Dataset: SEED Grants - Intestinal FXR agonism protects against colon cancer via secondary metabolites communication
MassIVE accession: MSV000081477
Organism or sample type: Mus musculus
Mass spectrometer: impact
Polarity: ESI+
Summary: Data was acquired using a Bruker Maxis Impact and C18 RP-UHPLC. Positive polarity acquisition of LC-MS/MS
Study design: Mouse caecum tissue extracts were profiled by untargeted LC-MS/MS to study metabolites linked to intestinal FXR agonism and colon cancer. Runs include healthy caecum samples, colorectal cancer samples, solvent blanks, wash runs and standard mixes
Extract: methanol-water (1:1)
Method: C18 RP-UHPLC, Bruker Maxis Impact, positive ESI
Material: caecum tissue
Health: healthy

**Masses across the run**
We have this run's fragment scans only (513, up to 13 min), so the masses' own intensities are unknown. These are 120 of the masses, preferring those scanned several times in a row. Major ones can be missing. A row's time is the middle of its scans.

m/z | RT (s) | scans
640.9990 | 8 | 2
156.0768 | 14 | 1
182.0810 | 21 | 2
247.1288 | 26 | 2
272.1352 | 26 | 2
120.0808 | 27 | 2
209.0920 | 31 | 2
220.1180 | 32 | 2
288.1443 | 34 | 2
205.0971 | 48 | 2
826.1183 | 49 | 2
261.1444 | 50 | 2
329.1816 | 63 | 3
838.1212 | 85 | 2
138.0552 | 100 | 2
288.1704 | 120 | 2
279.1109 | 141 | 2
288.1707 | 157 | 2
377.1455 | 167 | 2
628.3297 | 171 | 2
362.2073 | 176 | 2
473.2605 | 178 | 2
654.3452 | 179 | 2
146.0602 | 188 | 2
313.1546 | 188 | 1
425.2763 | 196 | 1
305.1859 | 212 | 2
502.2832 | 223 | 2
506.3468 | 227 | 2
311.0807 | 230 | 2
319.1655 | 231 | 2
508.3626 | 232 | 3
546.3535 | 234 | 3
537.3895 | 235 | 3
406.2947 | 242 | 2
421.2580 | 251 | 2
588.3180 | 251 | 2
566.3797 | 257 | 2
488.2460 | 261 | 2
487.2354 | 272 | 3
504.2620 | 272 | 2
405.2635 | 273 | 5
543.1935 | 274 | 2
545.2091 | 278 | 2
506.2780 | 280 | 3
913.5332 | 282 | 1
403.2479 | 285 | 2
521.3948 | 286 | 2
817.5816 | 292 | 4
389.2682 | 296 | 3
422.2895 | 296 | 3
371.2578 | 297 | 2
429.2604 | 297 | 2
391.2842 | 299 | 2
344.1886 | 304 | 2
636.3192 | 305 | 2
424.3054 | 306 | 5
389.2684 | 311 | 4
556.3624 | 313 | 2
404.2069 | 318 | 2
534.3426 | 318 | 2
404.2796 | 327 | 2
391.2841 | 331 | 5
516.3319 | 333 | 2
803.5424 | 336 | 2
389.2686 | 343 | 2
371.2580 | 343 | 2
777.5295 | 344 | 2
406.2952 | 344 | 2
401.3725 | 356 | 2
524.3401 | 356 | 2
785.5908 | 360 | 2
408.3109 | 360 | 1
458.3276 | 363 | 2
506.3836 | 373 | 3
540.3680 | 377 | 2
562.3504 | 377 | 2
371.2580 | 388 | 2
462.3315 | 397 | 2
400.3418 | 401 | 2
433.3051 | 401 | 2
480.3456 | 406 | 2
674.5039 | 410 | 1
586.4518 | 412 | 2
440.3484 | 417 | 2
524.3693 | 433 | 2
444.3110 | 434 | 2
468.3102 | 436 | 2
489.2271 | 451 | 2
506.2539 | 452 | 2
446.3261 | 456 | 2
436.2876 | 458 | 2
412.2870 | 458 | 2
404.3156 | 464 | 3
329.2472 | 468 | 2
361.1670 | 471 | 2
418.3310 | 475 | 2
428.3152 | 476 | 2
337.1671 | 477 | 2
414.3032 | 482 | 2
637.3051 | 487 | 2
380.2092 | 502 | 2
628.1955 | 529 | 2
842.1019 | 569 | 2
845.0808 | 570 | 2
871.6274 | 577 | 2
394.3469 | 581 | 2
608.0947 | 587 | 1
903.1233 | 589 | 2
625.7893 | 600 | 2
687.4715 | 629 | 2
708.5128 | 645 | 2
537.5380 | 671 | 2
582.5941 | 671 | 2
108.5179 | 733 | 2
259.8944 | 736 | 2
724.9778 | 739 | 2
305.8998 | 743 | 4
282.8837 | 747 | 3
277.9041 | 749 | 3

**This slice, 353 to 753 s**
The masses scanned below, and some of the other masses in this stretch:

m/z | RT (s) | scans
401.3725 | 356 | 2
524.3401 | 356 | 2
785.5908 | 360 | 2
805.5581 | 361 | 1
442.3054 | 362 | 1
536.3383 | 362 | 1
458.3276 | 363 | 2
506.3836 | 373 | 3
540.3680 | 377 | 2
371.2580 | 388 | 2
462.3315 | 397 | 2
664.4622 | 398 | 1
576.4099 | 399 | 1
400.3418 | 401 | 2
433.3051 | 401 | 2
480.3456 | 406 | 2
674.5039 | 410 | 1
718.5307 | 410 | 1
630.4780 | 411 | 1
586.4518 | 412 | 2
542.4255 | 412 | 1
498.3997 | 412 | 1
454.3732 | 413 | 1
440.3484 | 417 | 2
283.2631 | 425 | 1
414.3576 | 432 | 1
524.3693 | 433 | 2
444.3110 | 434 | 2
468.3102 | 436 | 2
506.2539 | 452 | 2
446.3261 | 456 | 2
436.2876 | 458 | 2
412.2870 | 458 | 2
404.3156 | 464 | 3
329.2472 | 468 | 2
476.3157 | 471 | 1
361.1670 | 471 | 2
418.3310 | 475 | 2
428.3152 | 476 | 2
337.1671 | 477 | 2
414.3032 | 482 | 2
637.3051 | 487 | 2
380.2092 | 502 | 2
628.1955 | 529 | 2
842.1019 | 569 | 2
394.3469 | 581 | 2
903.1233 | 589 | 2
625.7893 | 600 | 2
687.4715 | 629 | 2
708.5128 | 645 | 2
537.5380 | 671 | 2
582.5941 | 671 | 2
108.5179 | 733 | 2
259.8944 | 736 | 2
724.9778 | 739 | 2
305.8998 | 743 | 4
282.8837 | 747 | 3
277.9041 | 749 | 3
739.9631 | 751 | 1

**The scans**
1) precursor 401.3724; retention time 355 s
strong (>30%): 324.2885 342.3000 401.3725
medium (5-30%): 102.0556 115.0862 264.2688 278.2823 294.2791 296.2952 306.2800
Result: Losses from the precursor: C3H9N to 342.3000. Low-mass fragments fit 115.0862 C5H11N2O+. Formula candidates: C23H49N2O3+, score 0.18. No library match.

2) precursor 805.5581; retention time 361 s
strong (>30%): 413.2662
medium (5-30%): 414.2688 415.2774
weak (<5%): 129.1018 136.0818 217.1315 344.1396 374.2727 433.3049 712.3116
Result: Ion formula probably C48H78NaO8+. This ion alone may not settle the call. Confidence 0.73.
Annotated peaks: 413.2662 C24H38NaO4+

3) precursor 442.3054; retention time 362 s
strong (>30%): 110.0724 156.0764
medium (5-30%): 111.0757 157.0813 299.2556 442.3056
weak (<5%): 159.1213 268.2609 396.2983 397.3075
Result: Ion C26H40N3O3+, likely [M+H]+ of C26H39N3O3; structure open. Confidence 0.91. Class: Carboxylic acids and derivatives.
Annotated peaks: 156.0764 C6H10N3O2+; 442.3056 C26H40N3O3+ precursor

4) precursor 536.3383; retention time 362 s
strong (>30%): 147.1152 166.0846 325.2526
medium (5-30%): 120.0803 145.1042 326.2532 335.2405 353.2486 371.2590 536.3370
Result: Low-mass fragments fit 120.0803 C8H10N+. Possible markers: 120.0803 (phenylalanine immonium). No formula scored well. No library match.

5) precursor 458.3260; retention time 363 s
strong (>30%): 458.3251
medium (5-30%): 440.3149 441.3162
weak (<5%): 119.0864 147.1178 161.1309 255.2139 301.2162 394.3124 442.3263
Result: Composition C28H44NO4+; not identified further. Confidence 0.96.
Annotated peaks: 119.0864 C9H11+; 301.2162 C20H29O2+; 440.3149 C28H42NO3+ loss of H2O; 458.3251 C28H44NO4+ precursor

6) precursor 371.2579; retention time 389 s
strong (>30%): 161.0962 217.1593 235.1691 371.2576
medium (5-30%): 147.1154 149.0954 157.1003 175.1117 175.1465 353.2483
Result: [M+H]+ of C24H34O3, probably 3-oxochola-4,6-dien-24-oate, CC(CCC(=O)O)C1CCC2C3C=CC4=CC(=O)CCC4(C)C3CCC12C. Confidence 0.81. Class: Steroids and steroid derivatives.
Annotated peaks: 149.0954 C10H13O+; 157.1003 C12H13+; 161.0962 C11H13O+; 175.1117 C12H15O+; 217.1593 C15H21O+; 235.1691 C15H23O2+; 353.2483 C24H33O2+ loss of H2O; 371.2576 C24H35O3+ precursor
Candidates for C24H34O3 [M+H]+, with the chance of each: 0.81 3-oxochola-4,6-dien-24-oate, CC(CCC(=O)O)C1CCC2C3C=CC4=CC(=O)CCC4(C)C3CCC12C; 0.03 C=CCC1CC2=CC(=O)CCC2(C)C2CCC3(C)C(CC(=O)O)CCC3C12; 0.16 not listed

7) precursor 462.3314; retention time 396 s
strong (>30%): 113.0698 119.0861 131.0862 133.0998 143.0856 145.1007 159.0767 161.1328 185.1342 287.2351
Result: Ion C26H44N3O4+, likely [M+H]+ of C26H43N3O4; structure open. Confidence 0.92. Class: Carboxylic acids and derivatives.
Annotated peaks: 119.0861 C9H11+; 131.0862 C10H11+; 143.0856 C11H11+; 145.1007 C11H13+; 159.0767 C6H11N2O3+; 161.1328 C12H17+; 287.2351 C18H29N3+•

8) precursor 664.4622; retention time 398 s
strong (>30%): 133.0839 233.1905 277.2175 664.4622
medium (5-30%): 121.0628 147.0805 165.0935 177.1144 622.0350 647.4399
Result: Composition C34H66NO11+; not identified further. A better scan would help confirm this.

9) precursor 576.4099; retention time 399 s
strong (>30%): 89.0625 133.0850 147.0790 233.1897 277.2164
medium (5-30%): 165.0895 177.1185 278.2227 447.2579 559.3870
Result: Ion formula probably C30H58NO9+. Confidence 0.79.
Annotated peaks: 133.0850 C6H13O3+; 233.1897 C16H25O+; 277.2164 C18H29O2+; 447.2579 C22H39O9+

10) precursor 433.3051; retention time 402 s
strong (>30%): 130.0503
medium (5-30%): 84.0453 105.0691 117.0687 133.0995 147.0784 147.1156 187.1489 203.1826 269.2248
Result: Probably FA 20:4 amide of glutamine, C25H40N2O4, as [M+H]+. A better scan would help confirm this. Confidence 0.71.
Annotated peaks: 105.0691 C8H9+; 130.0503 C5H8NO3+; 187.1489 C14H19+

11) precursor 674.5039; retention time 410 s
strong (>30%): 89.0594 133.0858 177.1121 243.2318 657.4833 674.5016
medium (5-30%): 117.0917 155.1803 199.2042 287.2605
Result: Composition C33H72NO12+; not identified further. Confidence 0.99. Class: Organooxygen compounds.
Annotated peaks: 89.0594 C4H9O2+; 117.0917 C6H13O2+; 133.0858 C6H13O3+; 155.1803 C11H23+; 177.1121 C8H17O4+; 243.2318 C15H31O2+; 287.2605 C20H33N+•; 674.5016 C33H72NO12+ precursor

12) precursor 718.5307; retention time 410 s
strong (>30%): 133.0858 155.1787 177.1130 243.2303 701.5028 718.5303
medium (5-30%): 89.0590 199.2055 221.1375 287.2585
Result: [M+NH4]+ of C35H72O13; a weak lead is CCCCCCCCCCCOCCOCCOCCOCCOCCOCCOCCOCCOCCOCCOCCOCCO or something close to it. Confidence 0.51. Class: Organooxygen compounds.
Annotated peaks: 89.0590 C4H9O2+; 133.0858 C6H13O3+; 155.1787 C11H23+; 177.1130 C8H17O4+; 199.2055 C13H27O+; 221.1375 C10H21O5+; 287.2585 C17H35O3+; 701.5028 C35H73O13+ loss of NH3; 718.5303 C35H76NO13+ precursor
Candidates for C35H72O13 [M+NH4]+, with the chance of each: 0.43 CCCCCCCCCCCOCCOCCOCCOCCOCCOCCOCCOCCOCCOCCOCCOCCO; 0.57 not listed

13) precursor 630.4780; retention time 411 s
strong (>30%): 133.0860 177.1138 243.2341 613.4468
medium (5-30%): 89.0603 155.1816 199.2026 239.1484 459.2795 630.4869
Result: Composition C31H68NO11+; not identified further. Confidence 0.98. Class: Organooxygen compounds.
Annotated peaks: 89.0603 C4H9O2+; 133.0860 C6H13O3+; 177.1138 C11H15NO+•; 239.1484 C10H23O6+; 459.2795 C20H43O11+

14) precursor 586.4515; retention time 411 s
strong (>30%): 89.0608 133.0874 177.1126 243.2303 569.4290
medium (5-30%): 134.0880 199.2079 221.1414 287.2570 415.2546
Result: No formula scored well. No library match.

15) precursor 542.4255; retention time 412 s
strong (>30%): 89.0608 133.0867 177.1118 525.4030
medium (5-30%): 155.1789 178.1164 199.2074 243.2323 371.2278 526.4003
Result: Ion formula probably C27H60NO9+. This spectrum alone may not be enough to confirm it. Confidence 0.66.
Annotated peaks: 133.0867 C6H13O3+; 155.1789 C11H23+; 177.1118 C8H17O4+; 243.2323 C15H31O2+; 371.2278 C16H35O9+
Candidates for C27H56O9 [M+NH4]+, with the chance of each: 0.31 CCCCCCCCCCCOCCOCCOCCOCCOCCOCCOCCOCCO; 0.69 not listed

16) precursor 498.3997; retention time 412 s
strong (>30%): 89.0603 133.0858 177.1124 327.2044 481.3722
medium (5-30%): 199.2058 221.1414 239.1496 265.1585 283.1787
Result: [M+NH4]+ of C25H52O8; a weak lead is CCCCCCCCCCCOCCOCCOCCOCCOCCOCCOCCO or something close to it. Confidence 0.51. Class: Organooxygen compounds.
Annotated peaks: 89.0603 C4H9O2+; 133.0858 C6H13O3+; 177.1124 C8H17O4+; 199.2058 C13H27O+; 221.1414 C13H19NO2+•; 239.1496 C10H23O6+; 481.3722 C25H53O8+ loss of NH3

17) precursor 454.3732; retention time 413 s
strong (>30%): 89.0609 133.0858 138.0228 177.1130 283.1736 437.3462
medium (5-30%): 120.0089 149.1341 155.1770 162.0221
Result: Ion formula probably C23H52NO7+.

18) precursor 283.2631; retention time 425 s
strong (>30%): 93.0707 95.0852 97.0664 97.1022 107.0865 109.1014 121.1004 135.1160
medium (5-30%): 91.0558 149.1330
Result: Composition C18H35O2+; not identified further. This ion alone may not settle the call. Confidence 0.98.
Annotated peaks: 93.0707 C7H9+; 95.0852 C7H11+; 107.0865 C8H11+; 109.1014 C8H13+; 121.1004 C9H13+; 135.1160 C10H15+; 149.1330 C11H17+

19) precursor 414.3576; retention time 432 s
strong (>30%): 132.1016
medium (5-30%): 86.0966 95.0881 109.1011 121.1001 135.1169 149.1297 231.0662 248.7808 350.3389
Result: Composition C24H48NO4+; not identified further. Confidence 1.00. Class: Carboxylic acids and derivatives.
Annotated peaks: 86.0966 C5H12N+; 109.1011 C8H13+; 132.1016 C6H14NO2+; 135.1169 C10H15+

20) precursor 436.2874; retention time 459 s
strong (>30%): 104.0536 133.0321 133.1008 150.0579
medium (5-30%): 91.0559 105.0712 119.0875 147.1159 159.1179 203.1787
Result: Ion C25H42NO3S+, likely [M+H]+ of C25H41NO3S; structure open. Confidence 0.99. Class: Carboxylic acids and derivatives.
Annotated peaks: 104.0536 C4H10NS+; 133.0321 C5H9O2S+; 133.1008 C10H13+; 147.1159 C11H15+; 150.0579 C5H12NO2S+; 203.1787 C15H23+

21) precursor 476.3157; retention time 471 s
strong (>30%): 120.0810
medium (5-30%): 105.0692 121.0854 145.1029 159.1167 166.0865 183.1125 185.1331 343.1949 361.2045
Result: C31H41NO3, [M+H]+: FA 22:6 amide of phenylalanine or an isomer (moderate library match). Compound class: N-acyl amide.
Annotated peaks: 105.0692 C8H9+; 120.0810 C8H10N+; 159.1167 C12H15+; 166.0865 C9H12NO2+; 185.1331 C14H17+

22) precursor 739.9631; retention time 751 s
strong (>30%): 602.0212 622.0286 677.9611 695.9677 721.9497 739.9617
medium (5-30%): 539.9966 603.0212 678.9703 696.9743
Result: Formula only (level 4): C18H16FN7O18S2, [M+K]+.
Annotated peaks: 602.0212 C17H12N7O18+; 622.0286 C17H13FN7O18+; 677.9611 C17H14FKN7O15S2+ loss of CH2O3; 678.9703 C17H15FKN7O15S2+•; 695.9677 C17H16FKN7O16S2+ loss of CO2; 721.9497 C18H14FKN7O17S2+ loss of H2O; 739.9617 C18H16FKN7O18S2+ precursor

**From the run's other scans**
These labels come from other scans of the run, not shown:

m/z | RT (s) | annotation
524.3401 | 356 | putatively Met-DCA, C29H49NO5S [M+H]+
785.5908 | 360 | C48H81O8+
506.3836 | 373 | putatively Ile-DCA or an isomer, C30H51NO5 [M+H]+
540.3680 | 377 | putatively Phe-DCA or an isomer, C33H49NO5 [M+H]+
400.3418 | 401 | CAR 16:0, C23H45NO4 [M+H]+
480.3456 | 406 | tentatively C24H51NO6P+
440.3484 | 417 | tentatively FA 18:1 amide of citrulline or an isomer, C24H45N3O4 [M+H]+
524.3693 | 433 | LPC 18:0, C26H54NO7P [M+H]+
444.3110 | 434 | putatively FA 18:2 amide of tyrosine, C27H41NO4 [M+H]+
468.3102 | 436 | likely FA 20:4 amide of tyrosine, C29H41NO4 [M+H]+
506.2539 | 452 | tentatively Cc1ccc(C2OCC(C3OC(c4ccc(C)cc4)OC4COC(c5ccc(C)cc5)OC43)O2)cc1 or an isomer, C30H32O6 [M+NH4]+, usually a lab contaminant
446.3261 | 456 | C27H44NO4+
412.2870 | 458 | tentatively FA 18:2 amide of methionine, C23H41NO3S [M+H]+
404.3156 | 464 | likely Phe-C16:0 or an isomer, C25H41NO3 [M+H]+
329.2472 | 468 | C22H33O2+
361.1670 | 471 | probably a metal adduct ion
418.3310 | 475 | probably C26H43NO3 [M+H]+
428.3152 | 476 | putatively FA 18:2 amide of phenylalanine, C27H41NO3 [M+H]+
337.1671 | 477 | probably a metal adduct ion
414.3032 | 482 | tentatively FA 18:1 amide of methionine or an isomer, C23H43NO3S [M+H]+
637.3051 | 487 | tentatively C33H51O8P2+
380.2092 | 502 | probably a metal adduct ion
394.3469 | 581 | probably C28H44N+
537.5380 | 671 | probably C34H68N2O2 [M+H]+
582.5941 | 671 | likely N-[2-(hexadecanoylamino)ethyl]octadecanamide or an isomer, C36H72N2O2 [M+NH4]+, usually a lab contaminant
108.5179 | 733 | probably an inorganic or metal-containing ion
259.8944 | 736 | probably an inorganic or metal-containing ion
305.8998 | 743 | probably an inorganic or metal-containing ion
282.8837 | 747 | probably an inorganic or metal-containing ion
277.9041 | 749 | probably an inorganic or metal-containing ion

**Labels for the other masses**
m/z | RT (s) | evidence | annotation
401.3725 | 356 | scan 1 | unassigned
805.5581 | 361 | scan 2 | tentatively C48H78NaO8+
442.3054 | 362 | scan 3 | probably C26H39N3O3 [M+H]+
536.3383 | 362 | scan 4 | unassigned
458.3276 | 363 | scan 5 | C28H44NO4+
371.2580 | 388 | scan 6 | likely 3-oxochola-4,6-dien-24-oate, C24H34O3 [M+H]+
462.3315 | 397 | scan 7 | probably C26H43N3O4 [M+H]+
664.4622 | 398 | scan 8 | probably C34H66NO11+
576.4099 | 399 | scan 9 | tentatively C30H58NO9+
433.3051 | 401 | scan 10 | likely FA 20:4 amide of glutamine, C25H40N2O4 [M+H]+
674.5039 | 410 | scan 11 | C33H72NO12+, in a PEG-type series, so probably a contaminant
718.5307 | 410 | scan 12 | tentatively CCCCCCCCCCCOCCOCCOCCOCCOCCOCCOCCOCCOCCOCCOCCOCCO or an isomer, C35H72O13 [M+NH4]+, usually a lab contaminant
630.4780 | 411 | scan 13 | C31H68NO11+, in a PEG-type series, so probably a contaminant
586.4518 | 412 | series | probably a PEG-type polymer or detergent, one of a series with steps of C2H4O
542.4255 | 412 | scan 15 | tentatively C27H60NO9+, in a PEG-type series, so probably a contaminant
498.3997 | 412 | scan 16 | tentatively CCCCCCCCCCCOCCOCCOCCOCCOCCOCCOCCO or an isomer, C25H52O8 [M+NH4]+, usually a lab contaminant
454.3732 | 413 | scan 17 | tentatively C23H52NO7+, in a PEG-type series, so probably a contaminant
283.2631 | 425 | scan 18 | probably C18H35O2+
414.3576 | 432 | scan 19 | C24H48NO4+
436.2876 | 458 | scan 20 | probably C25H41NO3S [M+H]+
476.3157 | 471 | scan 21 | tentatively FA 22:6 amide of phenylalanine or an isomer, C31H41NO3 [M+H]+
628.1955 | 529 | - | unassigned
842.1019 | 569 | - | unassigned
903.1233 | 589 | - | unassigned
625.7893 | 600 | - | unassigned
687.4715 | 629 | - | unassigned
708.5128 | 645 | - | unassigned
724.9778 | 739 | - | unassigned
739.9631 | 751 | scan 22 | probably C18H16FN7O18S2 [M+K]+